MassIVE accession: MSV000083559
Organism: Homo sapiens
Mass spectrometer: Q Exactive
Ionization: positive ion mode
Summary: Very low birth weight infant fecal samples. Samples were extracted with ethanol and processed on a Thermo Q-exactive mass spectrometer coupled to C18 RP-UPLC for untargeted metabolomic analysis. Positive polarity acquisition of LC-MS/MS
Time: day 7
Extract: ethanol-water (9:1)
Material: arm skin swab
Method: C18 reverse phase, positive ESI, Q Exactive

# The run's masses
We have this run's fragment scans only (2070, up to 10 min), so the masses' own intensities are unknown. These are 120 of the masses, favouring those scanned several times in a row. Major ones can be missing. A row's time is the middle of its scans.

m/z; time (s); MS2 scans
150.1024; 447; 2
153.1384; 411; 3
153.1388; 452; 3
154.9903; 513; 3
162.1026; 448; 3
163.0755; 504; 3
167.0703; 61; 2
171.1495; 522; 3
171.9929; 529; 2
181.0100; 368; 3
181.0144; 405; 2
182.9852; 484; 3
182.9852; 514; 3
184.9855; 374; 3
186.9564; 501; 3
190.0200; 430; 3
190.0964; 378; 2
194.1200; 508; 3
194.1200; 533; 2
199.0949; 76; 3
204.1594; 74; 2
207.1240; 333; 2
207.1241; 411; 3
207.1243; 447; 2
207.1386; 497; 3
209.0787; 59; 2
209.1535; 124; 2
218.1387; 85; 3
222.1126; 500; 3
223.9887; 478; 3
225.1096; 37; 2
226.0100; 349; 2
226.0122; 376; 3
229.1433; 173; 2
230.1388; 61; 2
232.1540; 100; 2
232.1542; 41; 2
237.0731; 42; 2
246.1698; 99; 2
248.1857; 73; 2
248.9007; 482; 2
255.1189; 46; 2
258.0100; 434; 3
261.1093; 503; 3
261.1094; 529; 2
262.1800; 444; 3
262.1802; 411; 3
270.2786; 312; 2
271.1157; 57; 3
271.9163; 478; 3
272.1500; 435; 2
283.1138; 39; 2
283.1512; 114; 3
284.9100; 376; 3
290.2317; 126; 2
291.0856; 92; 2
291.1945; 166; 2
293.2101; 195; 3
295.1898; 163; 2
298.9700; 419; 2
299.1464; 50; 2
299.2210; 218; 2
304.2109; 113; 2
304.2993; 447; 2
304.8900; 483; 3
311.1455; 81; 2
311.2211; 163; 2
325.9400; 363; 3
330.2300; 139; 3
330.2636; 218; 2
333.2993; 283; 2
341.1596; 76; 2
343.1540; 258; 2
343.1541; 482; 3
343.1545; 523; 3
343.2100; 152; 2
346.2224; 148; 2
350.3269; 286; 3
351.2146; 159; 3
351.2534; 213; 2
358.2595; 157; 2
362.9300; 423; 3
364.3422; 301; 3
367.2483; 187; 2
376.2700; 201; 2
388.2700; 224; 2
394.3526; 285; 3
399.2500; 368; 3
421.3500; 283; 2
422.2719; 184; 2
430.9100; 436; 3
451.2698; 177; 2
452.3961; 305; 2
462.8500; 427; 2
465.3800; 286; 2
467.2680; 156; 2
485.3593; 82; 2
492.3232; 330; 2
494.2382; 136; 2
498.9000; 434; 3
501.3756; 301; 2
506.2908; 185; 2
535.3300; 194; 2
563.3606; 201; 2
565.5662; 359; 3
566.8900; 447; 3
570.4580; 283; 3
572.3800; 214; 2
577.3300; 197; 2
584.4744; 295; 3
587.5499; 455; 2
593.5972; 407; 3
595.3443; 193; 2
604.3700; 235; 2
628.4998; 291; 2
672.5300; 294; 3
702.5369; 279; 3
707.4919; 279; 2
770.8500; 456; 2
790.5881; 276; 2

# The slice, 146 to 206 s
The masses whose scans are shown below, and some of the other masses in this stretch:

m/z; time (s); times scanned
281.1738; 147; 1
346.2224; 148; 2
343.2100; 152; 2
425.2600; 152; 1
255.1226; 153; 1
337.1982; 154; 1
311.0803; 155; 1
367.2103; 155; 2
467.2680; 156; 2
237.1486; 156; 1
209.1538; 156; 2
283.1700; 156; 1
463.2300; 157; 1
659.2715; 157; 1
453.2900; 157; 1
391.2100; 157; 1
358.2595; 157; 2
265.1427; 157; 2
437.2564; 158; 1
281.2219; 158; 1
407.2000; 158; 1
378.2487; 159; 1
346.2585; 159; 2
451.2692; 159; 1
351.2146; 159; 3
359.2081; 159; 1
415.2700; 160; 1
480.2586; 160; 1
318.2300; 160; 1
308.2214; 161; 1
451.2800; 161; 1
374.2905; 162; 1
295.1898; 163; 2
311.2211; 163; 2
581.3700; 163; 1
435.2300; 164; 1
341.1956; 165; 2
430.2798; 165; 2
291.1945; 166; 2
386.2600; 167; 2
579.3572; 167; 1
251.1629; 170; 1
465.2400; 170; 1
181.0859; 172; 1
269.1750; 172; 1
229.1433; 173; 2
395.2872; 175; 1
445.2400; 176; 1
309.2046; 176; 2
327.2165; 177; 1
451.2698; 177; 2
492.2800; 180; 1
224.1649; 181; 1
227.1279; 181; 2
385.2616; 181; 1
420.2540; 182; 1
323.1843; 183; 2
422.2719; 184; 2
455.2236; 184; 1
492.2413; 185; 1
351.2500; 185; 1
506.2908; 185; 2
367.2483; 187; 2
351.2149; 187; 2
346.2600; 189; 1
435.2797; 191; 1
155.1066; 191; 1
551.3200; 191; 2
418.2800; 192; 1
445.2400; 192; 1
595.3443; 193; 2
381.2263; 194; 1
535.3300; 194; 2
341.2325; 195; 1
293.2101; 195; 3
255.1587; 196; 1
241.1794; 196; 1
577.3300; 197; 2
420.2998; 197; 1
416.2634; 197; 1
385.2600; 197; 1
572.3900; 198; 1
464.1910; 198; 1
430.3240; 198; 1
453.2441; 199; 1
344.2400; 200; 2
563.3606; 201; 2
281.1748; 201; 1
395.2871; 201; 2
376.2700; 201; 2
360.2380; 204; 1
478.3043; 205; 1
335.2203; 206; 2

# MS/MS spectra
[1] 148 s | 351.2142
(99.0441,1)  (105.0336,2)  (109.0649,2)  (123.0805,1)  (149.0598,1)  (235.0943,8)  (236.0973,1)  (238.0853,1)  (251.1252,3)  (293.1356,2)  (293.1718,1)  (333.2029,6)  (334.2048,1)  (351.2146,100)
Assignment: Neutral losses: H2O to 333.2029. Best ion formula, uncertain: C18H32NaO5+.

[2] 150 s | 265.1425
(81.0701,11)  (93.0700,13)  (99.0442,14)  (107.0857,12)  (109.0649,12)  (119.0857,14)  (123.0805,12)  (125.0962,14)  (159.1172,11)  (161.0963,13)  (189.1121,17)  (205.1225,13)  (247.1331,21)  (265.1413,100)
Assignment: Neutral losses: H2O to 247.1331, C2H4O2 to 205.1225, C6H10O4 to 119.0857. Composition C15H21O4+; not identified further. This scan alone may not settle the call.

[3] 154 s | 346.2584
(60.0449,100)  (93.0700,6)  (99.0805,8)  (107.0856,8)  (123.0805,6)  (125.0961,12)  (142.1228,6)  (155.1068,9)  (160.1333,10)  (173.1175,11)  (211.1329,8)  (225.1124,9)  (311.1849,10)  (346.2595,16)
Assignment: Best ion formula, uncertain: C18H36NO5+. This scan alone may not settle the call.

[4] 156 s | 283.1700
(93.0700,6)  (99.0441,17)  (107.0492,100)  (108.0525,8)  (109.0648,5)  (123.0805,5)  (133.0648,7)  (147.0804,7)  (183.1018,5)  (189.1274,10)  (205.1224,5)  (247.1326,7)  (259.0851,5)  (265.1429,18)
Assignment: Fragment formulas: 189.1274 C13H17O+, 147.0804 C10H11O+, 107.0492 C7H7O+, 99.0441 C5H7O2+. Best ion formula, uncertain: C19H23O2+.

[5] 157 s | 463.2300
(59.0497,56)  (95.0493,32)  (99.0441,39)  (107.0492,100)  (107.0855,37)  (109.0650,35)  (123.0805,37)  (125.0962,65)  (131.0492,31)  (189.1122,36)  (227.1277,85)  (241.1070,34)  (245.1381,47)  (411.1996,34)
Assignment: Likely formula C25H34O8 ([M+H]+, ion C25H35O8+). This scan alone may not settle the call.

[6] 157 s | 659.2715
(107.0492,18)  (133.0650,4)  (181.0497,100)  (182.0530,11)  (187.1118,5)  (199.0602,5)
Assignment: Fragment formulas: 187.1118 C13H15O+, 181.0497 C9H9O4+, 107.0492 C7H7O+. Composition C34H43O13+; not identified further.

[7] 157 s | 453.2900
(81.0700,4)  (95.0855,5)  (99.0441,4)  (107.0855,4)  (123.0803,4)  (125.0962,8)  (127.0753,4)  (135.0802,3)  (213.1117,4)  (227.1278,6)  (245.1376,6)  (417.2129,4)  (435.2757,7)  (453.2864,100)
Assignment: Fragments with one fitting formula: 107.0855 C8H11+, 95.0855 C7H11+, 81.0700 C6H9+. Formula candidates: C23H41N4O3S+, score 0.15. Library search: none.

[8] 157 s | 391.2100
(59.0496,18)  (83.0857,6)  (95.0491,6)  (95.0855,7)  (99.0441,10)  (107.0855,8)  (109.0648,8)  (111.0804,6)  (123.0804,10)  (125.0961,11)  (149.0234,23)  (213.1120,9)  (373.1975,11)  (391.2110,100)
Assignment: Best ion formula, uncertain: C20H32NaO6+. This scan alone may not settle the call.

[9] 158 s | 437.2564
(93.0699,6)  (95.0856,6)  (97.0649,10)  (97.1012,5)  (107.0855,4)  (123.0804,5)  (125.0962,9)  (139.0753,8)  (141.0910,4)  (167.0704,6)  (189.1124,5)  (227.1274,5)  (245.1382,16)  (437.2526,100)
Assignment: Best ion formula, uncertain: C24H38NO4S+. The selected precursor is its M+1 isotope peak.

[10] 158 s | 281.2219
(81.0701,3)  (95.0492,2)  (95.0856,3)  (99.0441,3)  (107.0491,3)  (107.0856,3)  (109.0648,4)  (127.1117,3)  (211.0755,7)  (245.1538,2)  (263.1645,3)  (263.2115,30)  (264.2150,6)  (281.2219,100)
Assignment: Neutral losses: H2O to 263.2115. Fragments: 263.2115 C16H27N2O+, 127.1117 C8H15O+, 109.0648 C7H9O+, 107.0491 C7H7O+, 99.0441 C5H7O2+, 95.0856 C7H11+. Likely formula C16H28N2O2 ([M+H]+, ion C16H29N2O2+).

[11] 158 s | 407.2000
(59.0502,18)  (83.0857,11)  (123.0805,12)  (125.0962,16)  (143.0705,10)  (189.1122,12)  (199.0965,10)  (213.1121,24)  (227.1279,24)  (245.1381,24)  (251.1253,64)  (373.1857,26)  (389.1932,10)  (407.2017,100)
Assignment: Fragments with one fitting formula: 83.0857 C6H11+, 59.0502 C3H7O+. No confident formula. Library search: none.

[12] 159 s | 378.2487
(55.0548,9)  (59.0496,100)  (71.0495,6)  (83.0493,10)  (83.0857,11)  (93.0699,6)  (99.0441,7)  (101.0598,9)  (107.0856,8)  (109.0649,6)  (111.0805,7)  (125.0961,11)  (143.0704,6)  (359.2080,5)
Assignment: Peaks explained: 107.0856 C8H11+, 101.0598 C5H9O2+, 83.0857 C6H11+, 83.0493 C5H7O+, 59.0496 C3H7O+, 55.0548 C4H7+. Likely formula C18H32O7 ([M+NH4]+, ion C18H36NO7+).

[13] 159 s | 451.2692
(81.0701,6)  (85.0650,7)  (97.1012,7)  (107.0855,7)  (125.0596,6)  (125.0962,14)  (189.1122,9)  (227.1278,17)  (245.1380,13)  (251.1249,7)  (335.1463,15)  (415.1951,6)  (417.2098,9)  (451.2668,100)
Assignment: Best ion formula, uncertain: C25H39O7+. This scan alone may not settle the call.

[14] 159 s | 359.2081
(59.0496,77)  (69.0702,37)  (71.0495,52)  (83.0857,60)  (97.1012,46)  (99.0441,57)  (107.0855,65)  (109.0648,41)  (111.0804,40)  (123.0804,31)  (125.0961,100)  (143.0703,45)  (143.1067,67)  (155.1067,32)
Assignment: Assigned product ions: 143.1067 C8H15O2+, 107.0855 C8H11+, 59.0496 C3H7O+. Likely formula C18H30O7 ([M+H]+, ion C18H31O7+).

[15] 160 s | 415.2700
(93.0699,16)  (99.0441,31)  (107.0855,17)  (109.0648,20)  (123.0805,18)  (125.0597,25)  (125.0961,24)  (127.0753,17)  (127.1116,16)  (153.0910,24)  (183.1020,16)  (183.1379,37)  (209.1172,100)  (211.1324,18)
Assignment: Formula candidates: C22H39O7+, score 0.54; C23H35N4O3+, score 0.09. If right, neutral C22H38O7, [M+H]+. Under C22H39O7+: peaks explained: 209.1172 C12H17O3+, 183.1379 C11H19O2+, 153.0910 C9H13O2+, 125.0597 C7H9O2+, 109.0648 C7H9O+, 99.0441 C5H7O2+. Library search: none.

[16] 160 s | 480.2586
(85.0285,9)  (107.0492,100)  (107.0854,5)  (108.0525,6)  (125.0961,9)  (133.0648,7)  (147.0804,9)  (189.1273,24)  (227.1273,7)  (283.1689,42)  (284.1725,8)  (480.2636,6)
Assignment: Appears at about the same time as scan 5, and the two masses fit one molecule, C25H34O8, as [M+H]+ there and [M+NH4]+ here. Assigned ions: 283.1689 C19H23O2+, 189.1273 C13H17O+, 107.0492 C7H7O+. C25H34O8, [M+NH4]+: 2-[1,7-bis(4-hydroxyphenyl)heptan-3-yloxy]-6-(hydroxymethyl)oxane-3,4,5-triol or an isomer (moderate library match). OCC1OC(OC(CCCCc2ccc(O)cc2)CCc2ccc(O)cc2)C(O)C(O)C1O

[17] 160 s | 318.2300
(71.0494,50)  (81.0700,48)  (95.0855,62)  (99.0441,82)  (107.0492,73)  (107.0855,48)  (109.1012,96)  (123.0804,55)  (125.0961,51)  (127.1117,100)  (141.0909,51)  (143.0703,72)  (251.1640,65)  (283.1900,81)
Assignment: Fragments with one fitting formula: 109.1012 C8H13+, 107.0855 C8H11+, 95.0855 C7H11+, 81.0700 C6H9+. No confident formula. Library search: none.

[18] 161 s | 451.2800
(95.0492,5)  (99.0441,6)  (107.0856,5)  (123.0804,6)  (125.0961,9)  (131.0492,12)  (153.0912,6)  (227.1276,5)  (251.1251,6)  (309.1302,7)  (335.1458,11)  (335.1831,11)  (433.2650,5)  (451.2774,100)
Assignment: Fragments with one fitting formula: 107.0856 C8H11+. No confident formula. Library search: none.

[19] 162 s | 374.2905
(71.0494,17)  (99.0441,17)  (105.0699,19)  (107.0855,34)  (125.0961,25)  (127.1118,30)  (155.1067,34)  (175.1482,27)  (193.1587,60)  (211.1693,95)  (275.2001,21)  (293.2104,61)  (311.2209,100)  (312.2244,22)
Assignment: Likely formula C20H36O5 ([M+NH4]+, ion C20H40NO5+). This scan alone may not settle the call.

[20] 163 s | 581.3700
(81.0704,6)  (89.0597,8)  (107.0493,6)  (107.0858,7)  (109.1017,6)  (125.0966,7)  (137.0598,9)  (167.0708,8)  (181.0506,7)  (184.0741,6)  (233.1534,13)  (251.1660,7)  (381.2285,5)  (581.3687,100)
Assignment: Fragments with one fitting formula: 109.1017 C8H13+, 107.0858 C8H11+, 89.0597 C4H9O2+, 81.0704 C6H9+. Commonly read as 89.0597 (polyethylene glycol unit), though other structures fit. Formula candidates: C32H53O9+, score 0.32. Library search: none.

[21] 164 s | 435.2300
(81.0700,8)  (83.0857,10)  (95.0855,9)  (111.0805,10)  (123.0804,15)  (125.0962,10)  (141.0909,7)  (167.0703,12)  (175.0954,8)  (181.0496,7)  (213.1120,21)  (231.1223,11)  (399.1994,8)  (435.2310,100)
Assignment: Best ion formula, uncertain: C26H36KO3+. This ion alone may not settle the call.

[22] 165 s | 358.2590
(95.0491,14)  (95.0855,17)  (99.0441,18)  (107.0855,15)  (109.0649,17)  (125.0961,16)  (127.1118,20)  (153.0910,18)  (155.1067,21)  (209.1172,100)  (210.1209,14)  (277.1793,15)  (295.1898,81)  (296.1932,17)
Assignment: Assigned ions: 295.1898 C17H27O4+, 155.1067 C9H15O2+, 127.1118 C8H15O+. Best ion formula, uncertain: C19H36NO5+.

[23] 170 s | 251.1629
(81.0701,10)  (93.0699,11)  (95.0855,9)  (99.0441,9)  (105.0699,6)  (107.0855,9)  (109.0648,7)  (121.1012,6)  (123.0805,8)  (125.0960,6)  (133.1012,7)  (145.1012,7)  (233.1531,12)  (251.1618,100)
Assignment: Peaks explained: 233.1531 C15H21O2+, 107.0855 C8H11+, 99.0441 C5H7O2+, 95.0855 C7H11+, 93.0699 C7H9+, 81.0701 C6H9+. Level 3: related to the [M+H-H2O]+ ion of 2-Methyl-6-methylidene-9-propan-2-yl-11-oxatricyclo[6.2.1.01,5]undecan-8-ol, C=C1CC2(O)OC3(CC2C(C)C)C(C)CCC13, with +O2 (+31.9898 Da). That gives C15H23O3+. The scaffold is a hypothesis.

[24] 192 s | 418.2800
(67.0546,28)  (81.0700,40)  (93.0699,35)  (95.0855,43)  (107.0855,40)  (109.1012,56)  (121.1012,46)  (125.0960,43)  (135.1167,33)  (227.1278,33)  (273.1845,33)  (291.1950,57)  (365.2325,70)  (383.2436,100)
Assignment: Assigned ions: 383.2436 C21H35O6+, 365.2325 C21H33O5+, 291.1950 C18H27O3+. Likely formula C21H36O7 ([M+NH4]+, ion C21H40NO7+).

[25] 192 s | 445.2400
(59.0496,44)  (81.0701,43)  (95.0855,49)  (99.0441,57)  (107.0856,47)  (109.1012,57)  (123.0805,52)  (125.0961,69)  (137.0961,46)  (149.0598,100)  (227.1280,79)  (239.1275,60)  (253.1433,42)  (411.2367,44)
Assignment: Fragment formulas: 227.1280 C12H19O4+, 149.0598 C9H9O2+. Composition C22H37O9+; not identified further.

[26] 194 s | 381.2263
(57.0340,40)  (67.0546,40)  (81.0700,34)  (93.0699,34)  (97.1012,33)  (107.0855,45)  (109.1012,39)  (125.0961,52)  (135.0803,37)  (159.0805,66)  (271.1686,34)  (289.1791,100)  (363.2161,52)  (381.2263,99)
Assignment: Composition C21H33O6+; not identified further.

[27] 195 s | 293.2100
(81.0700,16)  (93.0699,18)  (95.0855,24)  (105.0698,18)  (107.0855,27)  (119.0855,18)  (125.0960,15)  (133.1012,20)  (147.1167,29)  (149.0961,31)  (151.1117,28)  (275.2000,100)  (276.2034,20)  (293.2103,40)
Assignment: Assigned product ions: 275.2000 C18H27O2+, 149.0961 C10H13O+. Composition C18H29O3+; not identified further. Likely class: Fatty Acyls.

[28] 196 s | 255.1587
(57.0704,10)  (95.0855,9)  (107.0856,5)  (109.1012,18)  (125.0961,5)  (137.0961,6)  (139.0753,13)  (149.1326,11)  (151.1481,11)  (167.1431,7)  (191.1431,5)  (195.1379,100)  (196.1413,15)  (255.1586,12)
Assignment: Fragments: 195.1379 C12H19O2+, 109.1012 C8H13+. Composition C14H23O4+; not identified further.

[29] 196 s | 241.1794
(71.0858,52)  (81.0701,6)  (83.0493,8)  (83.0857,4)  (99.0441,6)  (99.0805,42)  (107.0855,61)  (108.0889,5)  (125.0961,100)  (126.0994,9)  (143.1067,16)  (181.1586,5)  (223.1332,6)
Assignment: Peaks explained: 143.1067 C8H15O2+, 107.0855 C8H11+, 99.0805 C6H11O+, 83.0493 C5H7O+, 81.0701 C6H9+, 71.0858 C5H11+. Likely formula C14H24O3 ([M+H]+, ion C14H25O3+).

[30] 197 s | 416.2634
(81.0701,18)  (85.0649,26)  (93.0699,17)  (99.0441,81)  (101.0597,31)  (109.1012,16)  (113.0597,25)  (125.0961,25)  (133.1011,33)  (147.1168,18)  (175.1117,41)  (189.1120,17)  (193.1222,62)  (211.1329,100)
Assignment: Assigned ions: 211.1329 C12H19O3+, 193.1222 C12H17O2+, 99.0441 C5H7O2+. Likely formula C21H34O7 ([M+NH4]+, ion C21H38NO7+).

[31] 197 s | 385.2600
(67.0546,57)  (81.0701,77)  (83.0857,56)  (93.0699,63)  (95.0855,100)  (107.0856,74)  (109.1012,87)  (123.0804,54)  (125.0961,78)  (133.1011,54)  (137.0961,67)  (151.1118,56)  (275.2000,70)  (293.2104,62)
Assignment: Composition C21H37O6+; not identified further. This ion alone may not settle the call.

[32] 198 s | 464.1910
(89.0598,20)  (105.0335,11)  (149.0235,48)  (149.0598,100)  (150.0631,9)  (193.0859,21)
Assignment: Peaks explained: 193.0859 C11H13O3+, 149.0598 C9H9O2+, 149.0235 C8H5O3+. Likely formula C23H26O9 ([M+NH4]+, ion C23H30NO9+). Likely class: Benzene and substituted derivatives.
Possible structures for C23H26O9 [M+NH4]+ (probability): O=C(OCCOCCOC(=O)c1ccccc1C(=O)OCCOCCO)c1ccccc1 (in silico) (0.23); not listed (0.77)

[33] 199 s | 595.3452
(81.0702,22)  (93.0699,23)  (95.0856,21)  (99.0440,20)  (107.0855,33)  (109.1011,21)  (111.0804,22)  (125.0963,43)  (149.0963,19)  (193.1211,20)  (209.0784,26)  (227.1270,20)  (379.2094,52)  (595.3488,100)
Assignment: Fragments with one fitting formula: 109.1011 C8H13+, 107.0855 C8H11+, 95.0856 C7H11+, 93.0699 C7H9+, 81.0702 C6H9+. Formula candidates: C32H51O10+, score 0.16; C30H52NaO10+, score 0.13. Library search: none.

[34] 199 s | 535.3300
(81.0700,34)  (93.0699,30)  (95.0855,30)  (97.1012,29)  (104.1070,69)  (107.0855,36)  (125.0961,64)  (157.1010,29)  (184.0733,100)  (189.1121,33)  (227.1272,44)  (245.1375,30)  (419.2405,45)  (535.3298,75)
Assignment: Fragments with one fitting formula: 107.0855 C8H11+, 104.1070 C5H14NO+, 95.0855 C7H11+, 93.0699 C7H9+, 81.0700 C6H9+. Commonly read as 104.1070 (choline), though other structures fit. No confident formula. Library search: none.

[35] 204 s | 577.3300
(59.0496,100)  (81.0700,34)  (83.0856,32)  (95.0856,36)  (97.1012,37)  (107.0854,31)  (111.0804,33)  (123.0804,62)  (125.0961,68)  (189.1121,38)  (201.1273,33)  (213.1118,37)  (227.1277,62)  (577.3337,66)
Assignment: Fragments with one fitting formula: 97.1012 C7H13+, 95.0856 C7H11+, 83.0856 C6H11+, 81.0700 C6H9+, 59.0496 C3H7O+. Formula candidates: C32H50O7P+, score 0.15. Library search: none.

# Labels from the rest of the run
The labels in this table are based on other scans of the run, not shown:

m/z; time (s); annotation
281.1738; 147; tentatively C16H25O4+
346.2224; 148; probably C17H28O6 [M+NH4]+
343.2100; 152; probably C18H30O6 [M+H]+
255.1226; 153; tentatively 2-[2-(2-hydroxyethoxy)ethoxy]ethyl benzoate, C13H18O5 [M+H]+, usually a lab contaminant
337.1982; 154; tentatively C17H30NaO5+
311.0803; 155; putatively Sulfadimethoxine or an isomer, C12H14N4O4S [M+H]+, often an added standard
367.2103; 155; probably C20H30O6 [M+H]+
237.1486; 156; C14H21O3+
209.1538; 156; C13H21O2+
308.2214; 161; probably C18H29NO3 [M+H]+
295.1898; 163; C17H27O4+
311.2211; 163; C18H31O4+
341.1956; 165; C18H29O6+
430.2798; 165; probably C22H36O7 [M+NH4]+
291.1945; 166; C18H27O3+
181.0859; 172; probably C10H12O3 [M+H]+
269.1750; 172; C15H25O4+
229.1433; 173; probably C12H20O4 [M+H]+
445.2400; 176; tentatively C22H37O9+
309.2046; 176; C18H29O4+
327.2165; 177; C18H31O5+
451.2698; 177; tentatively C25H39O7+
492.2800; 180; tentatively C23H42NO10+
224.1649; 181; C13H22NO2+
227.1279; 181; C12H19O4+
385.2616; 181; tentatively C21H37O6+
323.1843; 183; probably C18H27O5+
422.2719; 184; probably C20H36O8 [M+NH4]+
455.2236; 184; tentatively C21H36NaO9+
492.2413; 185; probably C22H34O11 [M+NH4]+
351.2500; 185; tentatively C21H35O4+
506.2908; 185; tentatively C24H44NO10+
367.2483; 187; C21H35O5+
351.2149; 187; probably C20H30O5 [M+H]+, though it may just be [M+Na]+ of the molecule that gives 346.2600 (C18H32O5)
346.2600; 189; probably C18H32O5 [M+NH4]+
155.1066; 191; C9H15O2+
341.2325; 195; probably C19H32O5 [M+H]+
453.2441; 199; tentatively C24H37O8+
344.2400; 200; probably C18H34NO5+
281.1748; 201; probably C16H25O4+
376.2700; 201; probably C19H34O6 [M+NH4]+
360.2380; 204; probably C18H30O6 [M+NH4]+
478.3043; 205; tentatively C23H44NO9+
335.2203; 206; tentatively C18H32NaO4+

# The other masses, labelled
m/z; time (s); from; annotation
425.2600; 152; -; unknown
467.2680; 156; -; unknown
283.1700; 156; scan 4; tentatively C19H23O2+
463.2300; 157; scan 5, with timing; probably [M+H]+ of the molecule that gives 480.2586 (C25H34O8)
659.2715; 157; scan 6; C34H43O13+
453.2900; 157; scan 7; unknown
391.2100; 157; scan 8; tentatively C20H32NaO6+
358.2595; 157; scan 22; tentatively C19H36NO5+
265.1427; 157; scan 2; probably C15H21O4+
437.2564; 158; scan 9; perhaps an isotope peak of C24H38NO4S+
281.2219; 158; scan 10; probably C16H28N2O2 [M+H]+
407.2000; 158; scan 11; unknown
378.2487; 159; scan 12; probably C18H32O7 [M+NH4]+
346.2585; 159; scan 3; tentatively C18H36NO5+
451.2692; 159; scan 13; tentatively C25H39O7+
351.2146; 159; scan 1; tentatively C18H32NaO5+
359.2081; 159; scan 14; probably C18H30O7 [M+H]+
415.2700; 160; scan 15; unknown
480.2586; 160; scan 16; tentatively 2-[1,7-bis(4-hydroxyphenyl)heptan-3-yloxy]-6-(hydroxymethyl)oxane-3,4,5-triol or an isomer, C25H34O8 [M+NH4]+
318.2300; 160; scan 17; unknown
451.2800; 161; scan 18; unknown
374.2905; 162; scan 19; probably C20H36O5 [M+NH4]+
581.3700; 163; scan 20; unknown
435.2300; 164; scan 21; tentatively C26H36KO3+
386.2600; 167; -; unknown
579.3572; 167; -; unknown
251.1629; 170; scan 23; C15H23O3+
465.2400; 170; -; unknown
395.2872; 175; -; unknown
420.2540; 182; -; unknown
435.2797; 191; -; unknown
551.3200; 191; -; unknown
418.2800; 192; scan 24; probably C21H36O7 [M+NH4]+
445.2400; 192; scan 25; C22H37O9+
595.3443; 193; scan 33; unknown
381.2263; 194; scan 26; C21H33O6+
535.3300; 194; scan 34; unknown
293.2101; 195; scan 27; C18H29O3+
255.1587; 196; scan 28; C14H23O4+
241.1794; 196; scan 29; probably C14H24O3 [M+H]+
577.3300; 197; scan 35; unknown
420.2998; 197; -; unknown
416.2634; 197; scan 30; probably C21H34O7 [M+NH4]+
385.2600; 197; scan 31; probably C21H37O6+
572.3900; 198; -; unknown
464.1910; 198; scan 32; probably C23H26O9 [M+NH4]+
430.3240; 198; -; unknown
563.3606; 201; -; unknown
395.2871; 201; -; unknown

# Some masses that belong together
- At 160 s, 2 masses probably come from one molecule, tentatively 2-[1,7-bis(4-hydroxyphenyl)heptan-3-yloxy]-6-(hydroxymethyl)oxane-3,4,5-triol or an isomer (C25H34O8): 480.2586 [M+NH4]+ and 463.2300 [M+H]+.